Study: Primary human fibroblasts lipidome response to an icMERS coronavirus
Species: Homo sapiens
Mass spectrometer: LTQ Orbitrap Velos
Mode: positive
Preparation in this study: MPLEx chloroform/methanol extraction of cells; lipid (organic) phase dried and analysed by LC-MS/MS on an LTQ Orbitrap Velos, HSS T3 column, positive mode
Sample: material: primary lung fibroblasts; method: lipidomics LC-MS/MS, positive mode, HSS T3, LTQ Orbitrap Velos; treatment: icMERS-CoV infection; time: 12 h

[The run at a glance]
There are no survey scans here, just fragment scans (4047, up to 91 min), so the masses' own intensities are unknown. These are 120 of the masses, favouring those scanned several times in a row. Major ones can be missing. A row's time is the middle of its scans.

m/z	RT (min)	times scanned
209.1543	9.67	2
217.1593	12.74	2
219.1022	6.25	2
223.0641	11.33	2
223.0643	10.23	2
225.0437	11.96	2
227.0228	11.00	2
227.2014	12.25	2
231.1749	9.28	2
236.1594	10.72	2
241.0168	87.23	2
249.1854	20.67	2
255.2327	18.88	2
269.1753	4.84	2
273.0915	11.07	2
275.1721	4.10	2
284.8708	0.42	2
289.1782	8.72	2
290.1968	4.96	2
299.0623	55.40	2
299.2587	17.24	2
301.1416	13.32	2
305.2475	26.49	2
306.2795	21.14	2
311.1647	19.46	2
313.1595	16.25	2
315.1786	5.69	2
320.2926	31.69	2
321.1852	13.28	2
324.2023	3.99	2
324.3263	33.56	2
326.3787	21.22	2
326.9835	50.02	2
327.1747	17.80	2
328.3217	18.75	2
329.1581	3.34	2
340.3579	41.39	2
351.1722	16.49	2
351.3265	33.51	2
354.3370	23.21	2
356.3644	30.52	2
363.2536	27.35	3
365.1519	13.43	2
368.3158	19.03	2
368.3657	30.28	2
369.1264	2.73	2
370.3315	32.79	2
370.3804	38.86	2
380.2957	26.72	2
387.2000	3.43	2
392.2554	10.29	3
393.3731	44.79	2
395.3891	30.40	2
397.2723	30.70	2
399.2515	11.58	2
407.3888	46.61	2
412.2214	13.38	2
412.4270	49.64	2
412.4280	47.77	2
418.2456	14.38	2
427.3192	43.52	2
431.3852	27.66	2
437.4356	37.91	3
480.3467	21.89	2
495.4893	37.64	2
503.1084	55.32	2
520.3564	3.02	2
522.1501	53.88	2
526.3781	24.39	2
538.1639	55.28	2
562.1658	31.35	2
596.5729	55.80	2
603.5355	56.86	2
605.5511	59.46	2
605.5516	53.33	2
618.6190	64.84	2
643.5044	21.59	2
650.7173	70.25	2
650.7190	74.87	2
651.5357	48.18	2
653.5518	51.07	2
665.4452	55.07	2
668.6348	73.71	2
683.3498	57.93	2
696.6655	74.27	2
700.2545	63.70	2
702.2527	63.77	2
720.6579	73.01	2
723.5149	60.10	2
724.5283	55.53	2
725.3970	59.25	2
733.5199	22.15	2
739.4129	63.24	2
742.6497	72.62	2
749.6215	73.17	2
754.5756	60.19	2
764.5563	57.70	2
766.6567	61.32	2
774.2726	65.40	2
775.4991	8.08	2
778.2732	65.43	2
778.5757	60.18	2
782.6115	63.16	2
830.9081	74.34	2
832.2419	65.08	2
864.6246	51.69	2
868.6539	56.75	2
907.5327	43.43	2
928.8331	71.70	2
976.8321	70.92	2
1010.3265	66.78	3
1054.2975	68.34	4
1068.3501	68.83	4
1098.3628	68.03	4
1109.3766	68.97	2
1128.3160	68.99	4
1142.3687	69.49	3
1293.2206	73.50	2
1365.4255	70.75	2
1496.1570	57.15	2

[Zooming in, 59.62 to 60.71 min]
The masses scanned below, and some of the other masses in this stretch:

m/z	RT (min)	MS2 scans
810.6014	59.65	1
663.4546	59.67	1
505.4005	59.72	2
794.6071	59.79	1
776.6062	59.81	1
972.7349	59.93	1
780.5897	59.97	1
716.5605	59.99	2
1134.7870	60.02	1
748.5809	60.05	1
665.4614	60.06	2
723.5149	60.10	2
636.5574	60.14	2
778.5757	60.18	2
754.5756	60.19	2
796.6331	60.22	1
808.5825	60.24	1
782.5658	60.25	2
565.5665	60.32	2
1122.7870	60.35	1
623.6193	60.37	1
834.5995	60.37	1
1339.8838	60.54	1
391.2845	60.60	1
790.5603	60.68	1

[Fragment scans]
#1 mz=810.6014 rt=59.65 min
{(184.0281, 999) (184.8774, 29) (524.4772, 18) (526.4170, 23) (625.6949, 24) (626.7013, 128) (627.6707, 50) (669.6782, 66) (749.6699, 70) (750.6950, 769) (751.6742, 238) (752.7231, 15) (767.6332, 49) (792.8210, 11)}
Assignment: Ion formula probably C46H85NO8P+. Some main peaks are unassigned, so the spectrum may be mixed.

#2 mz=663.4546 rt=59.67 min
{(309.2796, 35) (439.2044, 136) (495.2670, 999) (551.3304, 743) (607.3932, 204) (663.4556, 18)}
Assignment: Likely Tris(2,4-di-tert-butylphenyl)phosphate, CC(C)(C)c1ccc(OP(=O)(Oc2ccc(C(C)(C)C)cc2C(C)(C)C)Oc2ccc(C(C)(C)C)cc2C(C)(C)C)c(C(C)(C)C)c1 (C42H63O4P, [M+H]+). Confidence 0.80. Likely class: Organic phosphoric acids and derivatives.
Fragment ions:
  663.4556 = C42H64O4P+ (precursor)
  607.3932 = C38H56O4P+
  551.3304 = C34H48O4P+
  495.2670 = C30H40O4P+
  439.2044 = C26H32O4P+
Candidates for C42H63O4P [M+H]+, with the chance of each:
  Tris(2,4-di-tert-butylphenyl)phosphate, CC(C)(C)c1ccc(OP(=O)(Oc2ccc(C(C)(C)C)cc2C(C)(C)C)Oc2ccc(C(C)(C)C)cc2C(C)(C)C)c(C(C)(C)C)c1 80%
  tris(3,5-ditert-butylphenyl) phosphate, CC(C)(C)c1cc(OP(=O)(Oc2cc(C(C)(C)C)cc(C(C)(C)C)c2)Oc2cc(C(C)(C)C)cc(C(C)(C)C)c2)cc(C(C)(C)C)c1 4%
  other 16%

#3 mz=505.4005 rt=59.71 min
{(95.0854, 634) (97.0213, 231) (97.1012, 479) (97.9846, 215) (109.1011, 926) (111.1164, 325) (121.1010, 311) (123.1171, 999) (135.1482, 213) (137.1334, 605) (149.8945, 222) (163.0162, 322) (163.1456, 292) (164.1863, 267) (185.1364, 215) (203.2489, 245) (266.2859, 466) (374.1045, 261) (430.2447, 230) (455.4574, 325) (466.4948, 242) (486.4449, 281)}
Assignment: Ion formula probably C30H53N2O4+. Confidence 0.66.
Fragment ions:
  137.1334 = C10H17+
  123.1171 = C9H15+
  121.1010 = C9H13+
  111.1164 = C8H15+
  109.1011 = C8H13+
  97.1012 = C7H13+
  95.0854 = C7H11+

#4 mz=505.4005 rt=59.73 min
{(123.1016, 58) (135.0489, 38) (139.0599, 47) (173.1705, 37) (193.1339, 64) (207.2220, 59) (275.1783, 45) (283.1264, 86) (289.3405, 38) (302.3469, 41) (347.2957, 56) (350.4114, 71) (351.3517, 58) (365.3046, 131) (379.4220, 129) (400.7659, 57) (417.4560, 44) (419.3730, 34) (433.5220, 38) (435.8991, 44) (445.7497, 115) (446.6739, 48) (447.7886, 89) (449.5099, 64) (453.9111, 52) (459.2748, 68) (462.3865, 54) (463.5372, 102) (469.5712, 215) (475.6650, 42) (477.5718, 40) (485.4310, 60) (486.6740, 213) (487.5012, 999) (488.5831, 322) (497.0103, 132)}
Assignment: Ion formula probably C30H53N2O4+. A better scan would help confirm this. Some main peaks are unassigned, so the spectrum may be mixed.

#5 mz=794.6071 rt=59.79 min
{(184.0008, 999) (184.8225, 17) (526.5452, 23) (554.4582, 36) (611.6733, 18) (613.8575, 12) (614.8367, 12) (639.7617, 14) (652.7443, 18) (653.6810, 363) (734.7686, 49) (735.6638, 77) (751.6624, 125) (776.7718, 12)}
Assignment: Tentatively the lipid PC 38:3 (C46H86NO8P, [M+H-H2O]+). A better scan would help confirm this. Confidence 0.67.
Fragment ions:
  184.0008 = C3H7NO6P+

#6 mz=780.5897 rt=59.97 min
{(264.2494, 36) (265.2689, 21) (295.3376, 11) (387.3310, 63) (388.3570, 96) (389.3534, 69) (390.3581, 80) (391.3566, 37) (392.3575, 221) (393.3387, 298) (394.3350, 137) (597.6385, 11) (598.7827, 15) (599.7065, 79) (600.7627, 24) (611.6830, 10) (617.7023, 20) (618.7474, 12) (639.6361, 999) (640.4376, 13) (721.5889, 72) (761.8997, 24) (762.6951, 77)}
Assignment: Ion formula probably C45H83NO7P+.

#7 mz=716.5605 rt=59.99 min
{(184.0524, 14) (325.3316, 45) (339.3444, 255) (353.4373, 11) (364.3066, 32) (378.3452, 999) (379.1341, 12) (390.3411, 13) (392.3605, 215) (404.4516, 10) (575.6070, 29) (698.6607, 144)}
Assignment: The ion is C40H79NO7P+. A better scan would help confirm this. Some main peaks are unassigned, so the spectrum may be mixed.

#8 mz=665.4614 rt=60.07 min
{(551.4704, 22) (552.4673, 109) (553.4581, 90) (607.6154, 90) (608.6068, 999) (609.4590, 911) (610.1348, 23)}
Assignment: Ion formula probably C42H64O4P+. The selected precursor is its M+2 isotope peak.

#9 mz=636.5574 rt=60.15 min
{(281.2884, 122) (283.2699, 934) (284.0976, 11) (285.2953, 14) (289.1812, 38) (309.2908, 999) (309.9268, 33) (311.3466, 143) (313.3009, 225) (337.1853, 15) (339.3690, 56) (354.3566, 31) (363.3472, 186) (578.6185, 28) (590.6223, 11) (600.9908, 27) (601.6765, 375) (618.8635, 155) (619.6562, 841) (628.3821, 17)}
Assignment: The ion is C39H74NO5+. A better scan would help confirm this. Some main peaks are unassigned, so the spectrum may be mixed.

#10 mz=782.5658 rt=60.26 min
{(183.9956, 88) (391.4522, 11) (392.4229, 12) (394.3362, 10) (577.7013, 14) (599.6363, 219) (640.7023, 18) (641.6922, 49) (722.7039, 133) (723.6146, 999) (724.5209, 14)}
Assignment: The ion is C42H82NNaO8P+. A better scan would help confirm this. Some main peaks are unassigned, so the spectrum may be mixed.

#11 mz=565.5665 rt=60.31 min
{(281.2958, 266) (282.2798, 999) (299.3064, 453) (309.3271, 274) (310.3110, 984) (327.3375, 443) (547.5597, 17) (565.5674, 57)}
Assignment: Tentatively N-[2-(hexadecanoylamino)ethyl]octadecanamide, CCCCCCCCCCCCCCCCCC(=O)NCCNC(=O)CCCCCCCCCCCCCCC or a related isomer (C36H72N2O2, [M+H]+). Confidence 0.52. Likely class: Fatty Acyls.
Fragment ions:
  565.5674 = C36H73N2O2+ (precursor)
  327.3375 = C20H43N2O+
  310.3110 = C20H40NO+
  309.3271 = C20H41N2+
  299.3064 = C18H39N2O+
  282.2798 = C18H36NO+
  281.2958 = C18H37N2+
Candidates for C36H72N2O2 [M+H]+, with the chance of each:
  N-[2-(hexadecanoylamino)ethyl]octadecanamide, CCCCCCCCCCCCCCCCCC(=O)NCCNC(=O)CCCCCCCCCCCCCCC 47%
  other 53%

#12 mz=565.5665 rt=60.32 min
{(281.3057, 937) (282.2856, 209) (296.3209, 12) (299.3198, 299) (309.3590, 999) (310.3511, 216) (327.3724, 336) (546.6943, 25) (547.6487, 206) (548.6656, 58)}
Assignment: The ion is C36H73N2O2+. A better scan would help confirm this. Some main peaks are unassigned, so the spectrum may be mixed.

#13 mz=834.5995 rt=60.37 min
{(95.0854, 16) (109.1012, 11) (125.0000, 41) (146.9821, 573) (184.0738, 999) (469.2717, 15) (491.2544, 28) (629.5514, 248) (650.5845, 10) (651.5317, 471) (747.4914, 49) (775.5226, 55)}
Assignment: Ion formula probably C46H86NNaO8P+. Confidence 0.57.
Fragment ions:
  775.5226 = C43H77NaO8P+
  747.4914 = C41H73NaO8P+
  146.9821 = C2H5NaO4P+

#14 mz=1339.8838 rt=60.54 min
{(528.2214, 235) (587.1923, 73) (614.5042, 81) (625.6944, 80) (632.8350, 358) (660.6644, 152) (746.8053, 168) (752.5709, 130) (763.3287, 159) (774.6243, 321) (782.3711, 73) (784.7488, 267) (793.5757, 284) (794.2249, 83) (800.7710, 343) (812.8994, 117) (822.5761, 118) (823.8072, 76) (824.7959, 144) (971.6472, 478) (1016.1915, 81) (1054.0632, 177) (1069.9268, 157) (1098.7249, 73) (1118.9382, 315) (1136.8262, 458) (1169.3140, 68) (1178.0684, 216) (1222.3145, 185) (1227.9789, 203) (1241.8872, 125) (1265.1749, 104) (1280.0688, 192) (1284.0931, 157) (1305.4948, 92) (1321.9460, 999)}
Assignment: Ion formula probably C68H127N2O23+. This ion alone may not settle the call. Some main peaks are unassigned, so the spectrum may be mixed.

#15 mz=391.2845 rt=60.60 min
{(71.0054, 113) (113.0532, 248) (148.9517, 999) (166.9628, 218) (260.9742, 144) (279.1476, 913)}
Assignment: Ion formula probably C24H39O4+. A better scan would help confirm this. Some main peaks are unassigned, so the spectrum may be mixed.

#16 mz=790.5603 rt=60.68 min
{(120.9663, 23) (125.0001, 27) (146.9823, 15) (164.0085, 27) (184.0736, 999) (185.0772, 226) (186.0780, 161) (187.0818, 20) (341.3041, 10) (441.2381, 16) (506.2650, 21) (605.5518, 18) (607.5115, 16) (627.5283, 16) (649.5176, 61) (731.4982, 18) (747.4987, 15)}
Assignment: Tentatively the lipid PS 36:1 (C42H80NO10P, [M+H]+). This spectrum alone may not be enough to confirm it. Confidence 0.59.
Fragment ions:
  649.5176 = C36H74O7P+
  184.0736 = C5H15NO4P+

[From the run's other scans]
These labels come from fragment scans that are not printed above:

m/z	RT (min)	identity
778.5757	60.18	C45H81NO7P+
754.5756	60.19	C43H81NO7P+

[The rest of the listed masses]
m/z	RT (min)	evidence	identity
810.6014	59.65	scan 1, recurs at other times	tentatively C46H85NO8P+ (the spectrum may be mixed) (perhaps background, or a peak's tail)
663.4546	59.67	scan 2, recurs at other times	likely Tris(2,4-di-tert-butylphenyl)phosphate, C42H63O4P [M+H]+, usually a lab contaminant (perhaps background, or a peak's tail)
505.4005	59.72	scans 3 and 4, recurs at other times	tentatively C30H53N2O4+ (perhaps background, or a peak's tail)
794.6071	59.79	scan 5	tentatively PC 38:3, C46H86NO8P [M+H-H2O]+
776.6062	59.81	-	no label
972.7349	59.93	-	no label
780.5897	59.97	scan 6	tentatively C45H83NO7P+
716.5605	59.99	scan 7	probably C40H79NO7P+ (the spectrum may be mixed)
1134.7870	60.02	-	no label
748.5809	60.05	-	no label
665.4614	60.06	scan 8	perhaps an isotope peak of C42H64O4P+
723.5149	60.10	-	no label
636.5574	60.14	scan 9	probably C39H74NO5+ (the spectrum may be mixed)
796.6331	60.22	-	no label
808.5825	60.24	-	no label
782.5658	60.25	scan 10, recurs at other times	probably C42H82NNaO8P+ (the spectrum may be mixed) (perhaps background, or a peak's tail)
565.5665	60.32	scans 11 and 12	tentatively N-[2-(hexadecanoylamino)ethyl]octadecanamide or an isomer, C36H72N2O2 [M+H]+, usually a lab contaminant
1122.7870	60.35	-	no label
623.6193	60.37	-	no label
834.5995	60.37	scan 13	tentatively C46H86NNaO8P+
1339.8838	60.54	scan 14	tentatively C68H127N2O23+ (the spectrum may be mixed)
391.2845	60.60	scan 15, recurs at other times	tentatively C24H39O4+ (the spectrum may be mixed) (perhaps background, or a peak's tail)
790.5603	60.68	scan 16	tentatively PS 36:1, C42H80NO10P [M+H]+